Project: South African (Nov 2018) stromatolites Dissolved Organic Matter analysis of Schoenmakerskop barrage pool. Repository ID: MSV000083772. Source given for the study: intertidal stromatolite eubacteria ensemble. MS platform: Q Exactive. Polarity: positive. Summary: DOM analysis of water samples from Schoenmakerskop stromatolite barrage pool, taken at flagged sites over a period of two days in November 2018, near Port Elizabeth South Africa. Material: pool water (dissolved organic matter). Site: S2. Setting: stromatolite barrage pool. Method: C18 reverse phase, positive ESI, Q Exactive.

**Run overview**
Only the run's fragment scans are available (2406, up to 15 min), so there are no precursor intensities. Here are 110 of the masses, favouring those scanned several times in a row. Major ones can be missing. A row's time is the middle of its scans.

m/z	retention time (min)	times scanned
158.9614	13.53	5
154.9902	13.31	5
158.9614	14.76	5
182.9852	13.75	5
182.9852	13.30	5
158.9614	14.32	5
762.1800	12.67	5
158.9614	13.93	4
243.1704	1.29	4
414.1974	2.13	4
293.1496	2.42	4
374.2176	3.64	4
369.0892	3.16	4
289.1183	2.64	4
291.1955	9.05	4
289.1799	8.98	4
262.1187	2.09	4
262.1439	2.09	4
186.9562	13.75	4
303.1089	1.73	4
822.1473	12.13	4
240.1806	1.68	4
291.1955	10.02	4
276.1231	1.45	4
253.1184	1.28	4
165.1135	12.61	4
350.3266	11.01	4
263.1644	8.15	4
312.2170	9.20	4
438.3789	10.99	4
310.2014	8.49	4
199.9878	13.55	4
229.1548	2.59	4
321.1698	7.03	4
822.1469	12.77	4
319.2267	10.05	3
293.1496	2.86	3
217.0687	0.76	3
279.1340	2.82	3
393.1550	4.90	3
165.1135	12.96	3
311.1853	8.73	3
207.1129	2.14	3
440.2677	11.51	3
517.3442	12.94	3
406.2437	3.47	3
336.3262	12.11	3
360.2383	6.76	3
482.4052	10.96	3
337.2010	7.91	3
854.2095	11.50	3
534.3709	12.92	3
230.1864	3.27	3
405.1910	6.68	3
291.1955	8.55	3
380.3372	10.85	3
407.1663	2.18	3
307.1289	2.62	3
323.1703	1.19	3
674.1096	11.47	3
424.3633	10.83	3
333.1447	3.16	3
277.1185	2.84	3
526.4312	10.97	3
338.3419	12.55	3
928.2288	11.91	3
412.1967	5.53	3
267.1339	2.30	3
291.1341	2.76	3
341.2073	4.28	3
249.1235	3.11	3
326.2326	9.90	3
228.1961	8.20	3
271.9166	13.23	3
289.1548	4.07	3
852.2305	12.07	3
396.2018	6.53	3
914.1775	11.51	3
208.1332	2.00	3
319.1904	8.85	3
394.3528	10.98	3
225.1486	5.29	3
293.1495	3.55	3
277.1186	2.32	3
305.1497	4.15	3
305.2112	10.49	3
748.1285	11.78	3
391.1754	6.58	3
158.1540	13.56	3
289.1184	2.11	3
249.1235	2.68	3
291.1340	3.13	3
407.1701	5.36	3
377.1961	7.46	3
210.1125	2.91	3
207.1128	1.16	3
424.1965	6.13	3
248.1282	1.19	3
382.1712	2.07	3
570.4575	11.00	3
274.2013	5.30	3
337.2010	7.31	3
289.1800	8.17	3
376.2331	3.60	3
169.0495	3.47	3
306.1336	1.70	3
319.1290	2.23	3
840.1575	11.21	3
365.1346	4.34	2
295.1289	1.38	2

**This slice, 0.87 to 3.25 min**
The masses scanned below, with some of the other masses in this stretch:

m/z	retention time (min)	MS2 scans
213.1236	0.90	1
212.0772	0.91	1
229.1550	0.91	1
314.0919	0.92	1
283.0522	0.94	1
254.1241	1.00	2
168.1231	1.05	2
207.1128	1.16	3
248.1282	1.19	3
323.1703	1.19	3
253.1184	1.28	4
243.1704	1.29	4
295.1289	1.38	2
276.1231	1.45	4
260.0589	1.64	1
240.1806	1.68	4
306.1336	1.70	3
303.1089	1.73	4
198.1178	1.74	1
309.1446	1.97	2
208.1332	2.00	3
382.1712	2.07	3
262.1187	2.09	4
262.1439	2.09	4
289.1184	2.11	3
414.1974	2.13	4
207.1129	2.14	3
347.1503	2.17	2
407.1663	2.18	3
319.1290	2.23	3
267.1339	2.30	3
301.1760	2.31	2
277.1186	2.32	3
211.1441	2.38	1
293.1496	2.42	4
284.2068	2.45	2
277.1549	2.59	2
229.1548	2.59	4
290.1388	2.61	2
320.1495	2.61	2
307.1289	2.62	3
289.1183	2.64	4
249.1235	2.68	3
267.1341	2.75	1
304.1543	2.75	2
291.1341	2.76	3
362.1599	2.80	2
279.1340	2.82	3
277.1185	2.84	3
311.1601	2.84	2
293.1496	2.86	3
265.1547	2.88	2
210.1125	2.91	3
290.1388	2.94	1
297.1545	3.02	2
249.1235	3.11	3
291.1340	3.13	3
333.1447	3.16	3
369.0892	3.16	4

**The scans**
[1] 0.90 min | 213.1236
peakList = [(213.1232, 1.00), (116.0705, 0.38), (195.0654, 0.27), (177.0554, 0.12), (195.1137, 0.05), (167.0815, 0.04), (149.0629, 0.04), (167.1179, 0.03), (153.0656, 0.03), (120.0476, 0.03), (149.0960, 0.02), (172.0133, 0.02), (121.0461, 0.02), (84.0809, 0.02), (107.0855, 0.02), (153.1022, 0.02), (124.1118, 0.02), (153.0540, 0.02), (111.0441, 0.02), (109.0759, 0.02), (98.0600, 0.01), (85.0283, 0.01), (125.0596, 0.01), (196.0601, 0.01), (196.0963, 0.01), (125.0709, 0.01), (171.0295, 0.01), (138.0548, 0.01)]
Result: Ion C10H17N2O3+, likely [M+H]+ of C10H16N2O3; structure open.

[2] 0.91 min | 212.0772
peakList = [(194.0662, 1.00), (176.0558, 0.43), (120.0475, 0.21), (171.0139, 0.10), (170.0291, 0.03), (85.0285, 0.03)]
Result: Formula candidates: C7H18NO2S2+ 0.16. Neutral losses: H2O to 194.0662, 2 H2O to 176.0558.

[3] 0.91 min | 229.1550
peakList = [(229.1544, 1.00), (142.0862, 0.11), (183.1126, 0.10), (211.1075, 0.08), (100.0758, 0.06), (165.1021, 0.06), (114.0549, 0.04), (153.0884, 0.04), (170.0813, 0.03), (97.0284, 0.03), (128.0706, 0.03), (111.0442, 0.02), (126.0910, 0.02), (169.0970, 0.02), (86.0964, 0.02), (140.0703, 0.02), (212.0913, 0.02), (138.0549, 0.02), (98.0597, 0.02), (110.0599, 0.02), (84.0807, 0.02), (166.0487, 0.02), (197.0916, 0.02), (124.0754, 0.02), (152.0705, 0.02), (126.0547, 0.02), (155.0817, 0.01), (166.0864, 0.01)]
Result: Ion C11H21N2O3+, likely [M+H]+ of C11H20N2O3; structure open. A better scan would help confirm this.
Assigned peaks: 84.0807: C5H10N+; 86.0964: C5H12N+; 97.0284: C5H5O2+; 98.0597: C5H8NO+; 100.0758: C5H10NO+; 110.0599: C6H8NO+; 111.0442: C6H7O2+; 114.0549: C5H8NO2+; 124.0754: C7H10NO+; 126.0547: C6H8NO2+; 126.0910: C7H12NO+; 128.0706: C6H10NO2+; 140.0703: C7H10NO2+ (C4H11NO lost); 142.0862: C7H12NO2+ (C4H9NO lost); 152.0705: C8H10NO2+; 155.0817: C7H11N2O2+ (C4H10O lost); 165.1021: C9H13N2O+; 166.0864: C9H12NO2+; 169.0970: C8H13N2O2+ (C3H8O lost); 170.0813: C8H12NO3+ (C3H9N lost); 183.1126: C9H15N2O2+ (C2H6O lost); 229.1544: C11H21N2O3+ precursor

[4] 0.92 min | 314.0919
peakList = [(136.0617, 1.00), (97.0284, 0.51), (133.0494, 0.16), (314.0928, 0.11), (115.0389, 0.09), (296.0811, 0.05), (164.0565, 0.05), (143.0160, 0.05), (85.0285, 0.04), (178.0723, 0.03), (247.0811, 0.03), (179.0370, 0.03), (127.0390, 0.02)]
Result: Likely 5'-Deoxy-5'-(methylsulfinyl)adenosine, C[S+]([O-])CC1OC(n2cnc3c(N)ncnc32)C(O)C1O (C11H15N5O4S, [M+H]+). Likely class: 5'-deoxyribonucleosides.
Ranked candidates for C11H15N5O4S [M+H]+: 5'-Deoxy-5'-(methylsulfinyl)adenosine, C[S+]([O-])CC1OC(n2cnc3c(N)ncnc32)C(O)C1O, p=70%; other, p=30%
Assigned peaks: 85.0285: C4H5O2+; 97.0284: C5H5O2+; 115.0389: C5H7O3+; 133.0494: C5H9O4+; 136.0617: C5H6N5+ protonated adenine; 143.0160: C6H7O2S+; 164.0565: C6H6N5O+; 296.0811: C11H14N5O3S+ (H2O lost); 314.0928: C11H16N5O4S+ precursor

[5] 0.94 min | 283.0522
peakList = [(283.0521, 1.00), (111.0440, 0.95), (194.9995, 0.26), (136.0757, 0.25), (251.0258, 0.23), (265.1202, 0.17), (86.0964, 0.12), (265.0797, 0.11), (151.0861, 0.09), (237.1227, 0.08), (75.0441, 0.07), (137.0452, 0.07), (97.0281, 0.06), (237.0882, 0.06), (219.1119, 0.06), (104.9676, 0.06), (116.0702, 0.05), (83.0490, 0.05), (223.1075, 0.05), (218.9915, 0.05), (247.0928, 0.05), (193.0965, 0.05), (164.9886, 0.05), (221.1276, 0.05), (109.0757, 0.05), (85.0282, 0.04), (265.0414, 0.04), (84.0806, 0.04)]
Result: Neutral losses: CH4O to 251.0258. Low-mass fragments fit 116.0702 C5H10NO2+, 97.0281 C5H5O2+, 83.0490 C5H7O+, 75.0441 C3H7O2+.

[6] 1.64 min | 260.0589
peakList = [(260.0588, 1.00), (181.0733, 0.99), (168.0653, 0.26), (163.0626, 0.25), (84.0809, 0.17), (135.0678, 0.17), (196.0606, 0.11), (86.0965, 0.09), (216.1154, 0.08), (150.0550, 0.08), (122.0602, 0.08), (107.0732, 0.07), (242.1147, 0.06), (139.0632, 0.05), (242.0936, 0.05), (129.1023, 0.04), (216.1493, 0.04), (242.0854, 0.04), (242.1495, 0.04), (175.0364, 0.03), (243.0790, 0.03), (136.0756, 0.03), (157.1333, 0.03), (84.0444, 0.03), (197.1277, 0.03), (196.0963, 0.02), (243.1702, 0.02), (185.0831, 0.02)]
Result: Formula candidates: C10H14NO5S+ 0.74. If right, neutral C10H13NO5S, [M+H]+. If C10H14NO5S+: fragment formulas: 196.0606 C9H10NO4+, 168.0653 C8H10NO3+, 150.0550 C8H8NO2+, 122.0602 C7H8NO+, 84.0809 C5H10N+.

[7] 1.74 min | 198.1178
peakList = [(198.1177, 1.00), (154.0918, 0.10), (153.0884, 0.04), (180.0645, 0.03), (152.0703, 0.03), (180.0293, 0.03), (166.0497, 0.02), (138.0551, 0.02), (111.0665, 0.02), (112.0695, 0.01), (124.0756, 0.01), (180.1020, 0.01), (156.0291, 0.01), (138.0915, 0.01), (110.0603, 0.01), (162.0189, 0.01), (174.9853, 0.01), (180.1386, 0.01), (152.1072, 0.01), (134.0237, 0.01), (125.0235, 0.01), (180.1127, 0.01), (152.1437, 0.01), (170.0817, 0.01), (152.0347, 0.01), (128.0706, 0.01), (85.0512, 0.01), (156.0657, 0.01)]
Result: Low-mass fragments fit 152.1437 C10H18N+.

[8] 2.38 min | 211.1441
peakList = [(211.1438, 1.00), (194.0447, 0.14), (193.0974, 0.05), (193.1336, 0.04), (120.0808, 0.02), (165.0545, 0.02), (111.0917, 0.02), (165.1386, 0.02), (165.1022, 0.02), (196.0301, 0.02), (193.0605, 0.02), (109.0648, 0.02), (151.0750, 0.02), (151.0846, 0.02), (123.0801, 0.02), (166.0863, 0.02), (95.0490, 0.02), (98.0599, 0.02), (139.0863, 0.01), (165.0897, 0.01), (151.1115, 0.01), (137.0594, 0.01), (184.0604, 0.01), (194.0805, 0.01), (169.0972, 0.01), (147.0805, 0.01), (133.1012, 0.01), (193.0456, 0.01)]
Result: Ion formula probably C11H19N2O2+.

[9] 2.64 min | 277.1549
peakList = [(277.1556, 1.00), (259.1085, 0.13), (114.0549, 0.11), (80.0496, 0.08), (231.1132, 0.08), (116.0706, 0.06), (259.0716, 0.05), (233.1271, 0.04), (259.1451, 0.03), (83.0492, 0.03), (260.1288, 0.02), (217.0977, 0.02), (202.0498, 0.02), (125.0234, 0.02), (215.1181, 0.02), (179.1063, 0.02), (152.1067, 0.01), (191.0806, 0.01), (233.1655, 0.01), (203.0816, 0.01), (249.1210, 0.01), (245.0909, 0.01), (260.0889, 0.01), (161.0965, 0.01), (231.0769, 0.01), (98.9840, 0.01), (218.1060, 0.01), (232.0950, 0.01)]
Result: Ion formula probably C15H21N2O3+. Another ion of the same compound would help confirm this.
Assigned peaks: 80.0496: C5H6N+; 83.0492: C5H7O+; 114.0549: C5H8NO2+; 116.0706: C5H10NO2+; 125.0234: C6H5O3+; 152.1067: C9H14NO+; 161.0965: C11H13O+; 179.1063: C11H15O2+ (C4H6N2O lost); 191.0806: C10H11N2O2+ (C5H10O lost); 203.0816: C11H11N2O2+ (C4H10O lost); 215.1181: C13H15N2O+ (C2H6O2 lost); 217.0977: C12H13N2O2+ (C3H8O lost); 231.1132: C13H15N2O2+ (C2H6O lost); 233.1655: C14H21N2O+ (CO2 lost); 260.1288: C15H18NO3+ (NH3 lost); 277.1556: C15H21N2O3+ precursor

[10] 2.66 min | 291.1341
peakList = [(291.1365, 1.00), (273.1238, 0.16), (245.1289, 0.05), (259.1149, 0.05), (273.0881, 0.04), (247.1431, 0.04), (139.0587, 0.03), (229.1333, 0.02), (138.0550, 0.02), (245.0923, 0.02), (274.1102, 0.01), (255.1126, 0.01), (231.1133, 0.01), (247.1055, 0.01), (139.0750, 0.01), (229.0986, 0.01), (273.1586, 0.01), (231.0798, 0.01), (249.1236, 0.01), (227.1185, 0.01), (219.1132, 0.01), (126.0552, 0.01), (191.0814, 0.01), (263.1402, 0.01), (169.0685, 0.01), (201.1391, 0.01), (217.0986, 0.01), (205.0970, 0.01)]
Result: Formula candidates: C15H19N2O4+ 0.93. If right, neutral C15H18N2O4, [M+H]+. If C15H19N2O4+: peaks explained: 273.1238 C15H17N2O3+, 255.1126 C15H15N2O2+, 249.1236 C13H17N2O3+, 247.1431 C14H19N2O2+, 245.1289 C14H17N2O2+, 245.0923 C13H13N2O3+, 231.1133 C13H15N2O2+, 229.1333 C14H17N2O+, 227.1185 C14H15N2O+, 219.1132 C12H15N2O2+, 191.0814 C10H11N2O2+, 139.0750 C8H11O2+, 138.0550 C7H8NO2+, 126.0552 C6H8NO2+. Neutral losses: H2O to 273.1238, CO2 to 247.1431, CH2O2 to 245.1289.

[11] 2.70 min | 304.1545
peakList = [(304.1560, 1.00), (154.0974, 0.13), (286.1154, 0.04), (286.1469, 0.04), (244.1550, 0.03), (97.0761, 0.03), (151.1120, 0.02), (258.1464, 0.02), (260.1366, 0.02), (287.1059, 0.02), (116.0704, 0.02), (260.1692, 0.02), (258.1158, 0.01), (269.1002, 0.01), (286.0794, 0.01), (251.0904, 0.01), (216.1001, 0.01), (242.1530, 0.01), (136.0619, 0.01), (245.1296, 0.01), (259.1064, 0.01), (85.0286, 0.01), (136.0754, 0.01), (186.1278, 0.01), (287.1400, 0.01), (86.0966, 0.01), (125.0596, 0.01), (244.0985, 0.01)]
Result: Low-mass fragments fit 154.0974 C7H12N3O+, 151.1120 C10H15O+, 136.0754 C8H10NO+, 136.0619 C5H6N5+, 125.0596 C7H9O2+, 116.0704 C5H10NO2+, 97.0761 C5H9N2+, 86.0966 C5H12N+, 85.0286 C4H5O2+.

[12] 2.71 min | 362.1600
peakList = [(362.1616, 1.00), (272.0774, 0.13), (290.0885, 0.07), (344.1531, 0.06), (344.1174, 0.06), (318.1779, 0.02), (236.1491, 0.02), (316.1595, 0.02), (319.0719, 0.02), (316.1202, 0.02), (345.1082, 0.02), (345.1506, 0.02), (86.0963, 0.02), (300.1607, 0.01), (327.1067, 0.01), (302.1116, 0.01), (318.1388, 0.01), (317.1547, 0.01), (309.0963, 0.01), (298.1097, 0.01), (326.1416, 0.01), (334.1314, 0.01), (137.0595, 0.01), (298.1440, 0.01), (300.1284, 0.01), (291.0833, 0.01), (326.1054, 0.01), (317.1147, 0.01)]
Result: Low-mass fragments fit 86.0963 C5H12N+.

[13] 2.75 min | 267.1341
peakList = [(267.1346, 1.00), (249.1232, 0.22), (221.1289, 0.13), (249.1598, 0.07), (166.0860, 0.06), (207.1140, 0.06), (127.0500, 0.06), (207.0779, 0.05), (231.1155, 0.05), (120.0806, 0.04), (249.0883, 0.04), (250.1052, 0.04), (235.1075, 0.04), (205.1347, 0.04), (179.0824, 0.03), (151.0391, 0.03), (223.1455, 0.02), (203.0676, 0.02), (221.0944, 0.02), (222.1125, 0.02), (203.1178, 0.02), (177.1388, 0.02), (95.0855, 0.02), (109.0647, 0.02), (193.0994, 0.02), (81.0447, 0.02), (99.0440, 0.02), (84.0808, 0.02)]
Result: Ion formula probably C13H19N2O4+.
Assigned peaks: 81.0447: C4H5N2+; 84.0808: C5H10N+; 95.0855: C7H11+; 99.0440: C5H7O2+; 109.0647: C7H9O+; 120.0806: C8H10N+; 127.0500: C5H7N2O2+; 151.0391: C8H7O3+; 166.0860: C9H12NO2+; 177.1388: C11H17N2+ (C2H2O4 lost); 179.0824: C9H11N2O2+ (C4H8O2 lost); 203.1178: C12H15N2O+ (CH2O2 + H2O lost); 221.1289: C12H17N2O2+ (CH2O2 lost); 222.1125: C12H16NO3+ (CH3NO lost); 235.1075: C12H15N2O3+ (CH4O lost); 249.1232: C13H17N2O3+ (H2O lost); 267.1346: C13H19N2O4+ precursor

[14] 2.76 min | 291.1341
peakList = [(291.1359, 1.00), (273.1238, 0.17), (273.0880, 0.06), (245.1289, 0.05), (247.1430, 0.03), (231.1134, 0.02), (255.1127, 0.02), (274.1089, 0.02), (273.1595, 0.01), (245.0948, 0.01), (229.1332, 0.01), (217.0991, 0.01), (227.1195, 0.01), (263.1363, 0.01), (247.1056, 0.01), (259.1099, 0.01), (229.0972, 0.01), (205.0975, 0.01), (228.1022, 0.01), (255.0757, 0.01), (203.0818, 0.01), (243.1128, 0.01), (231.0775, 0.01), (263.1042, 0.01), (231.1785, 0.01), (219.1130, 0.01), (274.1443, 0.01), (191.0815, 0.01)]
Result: Neutral losses: H2O to 273.1238, CO2 to 247.1430, CH2O2 to 245.1289, C2H4O2 to 231.1134.

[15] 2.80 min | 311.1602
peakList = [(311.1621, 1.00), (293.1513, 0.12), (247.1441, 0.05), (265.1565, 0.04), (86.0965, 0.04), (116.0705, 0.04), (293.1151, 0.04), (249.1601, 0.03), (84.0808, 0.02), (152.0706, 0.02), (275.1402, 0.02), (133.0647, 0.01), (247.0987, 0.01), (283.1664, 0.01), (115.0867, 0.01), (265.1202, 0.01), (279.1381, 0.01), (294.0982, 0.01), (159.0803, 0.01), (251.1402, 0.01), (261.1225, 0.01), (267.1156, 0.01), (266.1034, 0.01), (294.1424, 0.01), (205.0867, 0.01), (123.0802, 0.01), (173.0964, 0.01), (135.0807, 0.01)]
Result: Neutral losses: CH2O2 + H2O to 247.1441. Low-mass fragments fit 152.0706 C8H10NO2+, 135.0807 C9H11O+, 123.0802 C8H11O+, 116.0705 C5H10NO2+, 115.0867 C5H11N2O+, 86.0965 C5H12N+, 84.0808 C5H10N+.

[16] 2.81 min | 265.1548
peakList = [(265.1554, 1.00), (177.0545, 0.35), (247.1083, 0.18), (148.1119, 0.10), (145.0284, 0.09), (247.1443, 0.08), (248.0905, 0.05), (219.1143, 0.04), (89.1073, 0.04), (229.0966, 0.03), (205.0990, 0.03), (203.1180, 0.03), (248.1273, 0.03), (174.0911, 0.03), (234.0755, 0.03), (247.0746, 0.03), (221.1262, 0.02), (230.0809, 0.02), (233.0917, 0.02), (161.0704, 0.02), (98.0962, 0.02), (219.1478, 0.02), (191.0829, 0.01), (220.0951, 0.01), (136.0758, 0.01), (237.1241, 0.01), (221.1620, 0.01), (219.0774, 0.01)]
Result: Likely Feruloylputrescine, COc1cc(C=CC(=O)NCCCCN)ccc1O (C14H20N2O3, [M+H]+). Likely class: Cinnamic acids and derivatives.
Ranked candidates for C14H20N2O3 [M+H]+: Feruloylputrescine, COc1cc(C=CC(=O)NCCCCN)ccc1O, p=73%; COc1ccc(C=CC(=O)NCCCCN)cc1O, p=3%; other, p=24%
Assigned peaks: 89.1073: C4H13N2+ (piece *NCCCCN); 98.0962: C6H12N+; 145.0284: C9H5O2+; 148.1119: C10H14N+; 161.0704: C9H9N2O+; 174.0911: C11H12NO+ (C3H9NO2 lost); 177.0545: C10H9O3+ feruloyl acylium; 203.1180: C12H15N2O+ (C2H6O2 lost); 247.1443: C14H19N2O2+ (H2O lost); 248.1273: C14H18NO3+ (NH3 lost); 265.1554: C14H21N2O3+ precursor

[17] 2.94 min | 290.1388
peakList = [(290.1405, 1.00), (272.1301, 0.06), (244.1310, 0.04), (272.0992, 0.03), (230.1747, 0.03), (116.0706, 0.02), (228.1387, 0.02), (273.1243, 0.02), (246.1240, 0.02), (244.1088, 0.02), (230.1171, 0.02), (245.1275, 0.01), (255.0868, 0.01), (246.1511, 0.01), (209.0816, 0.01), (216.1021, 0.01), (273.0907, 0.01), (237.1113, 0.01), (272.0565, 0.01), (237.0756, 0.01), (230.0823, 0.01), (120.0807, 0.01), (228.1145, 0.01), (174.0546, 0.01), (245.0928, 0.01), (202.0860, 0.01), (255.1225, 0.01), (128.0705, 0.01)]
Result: Neutral losses: C2H4O2 to 230.1171. Low-mass fragments fit 128.0705 C6H10NO2+, 120.0807 C8H10N+, 116.0706 C5H10NO2+.

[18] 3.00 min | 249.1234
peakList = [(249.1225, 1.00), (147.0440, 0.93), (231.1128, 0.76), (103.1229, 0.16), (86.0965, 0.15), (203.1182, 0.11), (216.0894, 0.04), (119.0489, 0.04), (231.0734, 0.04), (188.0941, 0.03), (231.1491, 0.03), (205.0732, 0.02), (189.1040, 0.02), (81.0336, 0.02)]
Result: The ion is C13H17N2O3+. A better scan would help confirm this.
Assigned peaks: 86.0965: C5H12N+; 147.0440: C9H7O2+; 203.1182: C12H15N2O+ (CH2O2 lost); 231.1128: C13H15N2O2+ (H2O lost); 249.1225: C13H17N2O3+ precursor

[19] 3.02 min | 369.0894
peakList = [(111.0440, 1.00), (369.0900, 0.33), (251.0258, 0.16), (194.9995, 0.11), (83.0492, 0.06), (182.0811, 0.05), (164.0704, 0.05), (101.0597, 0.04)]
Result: Formula candidates: C10H17N4O11+ 0.16. Low-mass fragments fit 111.0440 C6H7O2+, 83.0492 C5H7O+.

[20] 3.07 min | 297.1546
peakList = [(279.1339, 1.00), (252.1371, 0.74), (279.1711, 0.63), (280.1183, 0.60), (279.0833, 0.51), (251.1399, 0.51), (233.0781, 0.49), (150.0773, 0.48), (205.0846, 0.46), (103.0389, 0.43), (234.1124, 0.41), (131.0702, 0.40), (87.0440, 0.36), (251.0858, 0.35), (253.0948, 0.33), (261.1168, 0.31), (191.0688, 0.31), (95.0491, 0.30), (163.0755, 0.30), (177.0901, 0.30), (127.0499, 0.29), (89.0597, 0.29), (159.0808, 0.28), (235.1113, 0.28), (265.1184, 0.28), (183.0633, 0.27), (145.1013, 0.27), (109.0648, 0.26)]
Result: Ion formula probably C12H25O8+. A better scan would help confirm this.

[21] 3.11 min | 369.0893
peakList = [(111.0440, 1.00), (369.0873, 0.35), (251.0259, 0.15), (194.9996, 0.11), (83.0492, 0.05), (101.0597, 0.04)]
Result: Formula candidates: C20H18O5P+ 0.63. If right, neutral C20H17O5P, [M+H]+. If C20H18O5P+: fragments: 111.0440 C6H7O2+, 83.0492 C5H7O+.

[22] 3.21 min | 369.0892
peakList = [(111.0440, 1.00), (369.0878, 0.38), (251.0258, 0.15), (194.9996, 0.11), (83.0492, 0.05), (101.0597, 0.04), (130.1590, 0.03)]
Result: Formula candidates: C20H18O5P+ 0.59. If right, neutral C20H17O5P, [M+H]+. If C20H18O5P+: assigned product ions: 111.0440 C6H7O2+, 101.0597 C5H9O2+, 83.0492 C5H7O+.

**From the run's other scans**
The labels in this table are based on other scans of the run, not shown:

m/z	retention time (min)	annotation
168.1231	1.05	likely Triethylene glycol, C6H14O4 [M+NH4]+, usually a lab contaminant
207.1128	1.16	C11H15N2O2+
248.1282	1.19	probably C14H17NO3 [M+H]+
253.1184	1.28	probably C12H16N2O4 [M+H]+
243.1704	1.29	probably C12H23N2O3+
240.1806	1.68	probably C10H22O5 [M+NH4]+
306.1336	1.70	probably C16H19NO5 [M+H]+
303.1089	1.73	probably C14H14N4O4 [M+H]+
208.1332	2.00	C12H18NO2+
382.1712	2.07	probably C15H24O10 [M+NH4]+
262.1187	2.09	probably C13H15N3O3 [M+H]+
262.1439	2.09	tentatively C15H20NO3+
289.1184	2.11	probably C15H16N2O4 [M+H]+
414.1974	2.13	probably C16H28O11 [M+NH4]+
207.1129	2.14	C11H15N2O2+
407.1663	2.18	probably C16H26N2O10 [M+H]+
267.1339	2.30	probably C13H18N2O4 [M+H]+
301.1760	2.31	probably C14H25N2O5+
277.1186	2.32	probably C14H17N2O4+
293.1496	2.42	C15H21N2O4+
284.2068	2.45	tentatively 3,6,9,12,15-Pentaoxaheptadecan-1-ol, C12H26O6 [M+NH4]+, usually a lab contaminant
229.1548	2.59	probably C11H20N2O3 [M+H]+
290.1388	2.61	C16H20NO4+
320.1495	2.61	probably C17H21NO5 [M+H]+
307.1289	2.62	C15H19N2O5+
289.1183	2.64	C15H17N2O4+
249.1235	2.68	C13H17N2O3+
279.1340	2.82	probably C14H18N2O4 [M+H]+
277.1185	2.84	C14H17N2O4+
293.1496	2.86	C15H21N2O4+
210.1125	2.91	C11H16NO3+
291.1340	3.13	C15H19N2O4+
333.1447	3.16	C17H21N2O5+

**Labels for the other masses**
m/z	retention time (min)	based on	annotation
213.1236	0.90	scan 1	probably C10H16N2O3 [M+H]+
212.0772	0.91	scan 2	unknown
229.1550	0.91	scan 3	probably C11H20N2O3 [M+H]+
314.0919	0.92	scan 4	likely 5'-Deoxy-5'-(methylsulfinyl)adenosine, C11H15N5O4S [M+H]+
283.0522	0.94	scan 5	unknown
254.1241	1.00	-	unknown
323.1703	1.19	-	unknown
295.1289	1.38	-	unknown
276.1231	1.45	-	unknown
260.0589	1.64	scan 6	unknown
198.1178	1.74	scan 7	unknown
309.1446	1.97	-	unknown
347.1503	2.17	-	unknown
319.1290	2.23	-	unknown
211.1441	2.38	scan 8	tentatively C11H19N2O2+
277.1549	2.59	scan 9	tentatively C15H21N2O3+
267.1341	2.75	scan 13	tentatively C13H19N2O4+
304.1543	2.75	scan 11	unknown
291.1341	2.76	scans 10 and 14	unknown
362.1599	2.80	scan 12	unknown
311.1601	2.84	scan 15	unknown
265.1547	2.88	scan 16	likely Feruloylputrescine, C14H20N2O3 [M+H]+
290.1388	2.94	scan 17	unknown
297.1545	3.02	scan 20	tentatively C12H25O8+
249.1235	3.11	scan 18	probably C13H17N2O3+
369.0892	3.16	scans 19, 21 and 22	unknown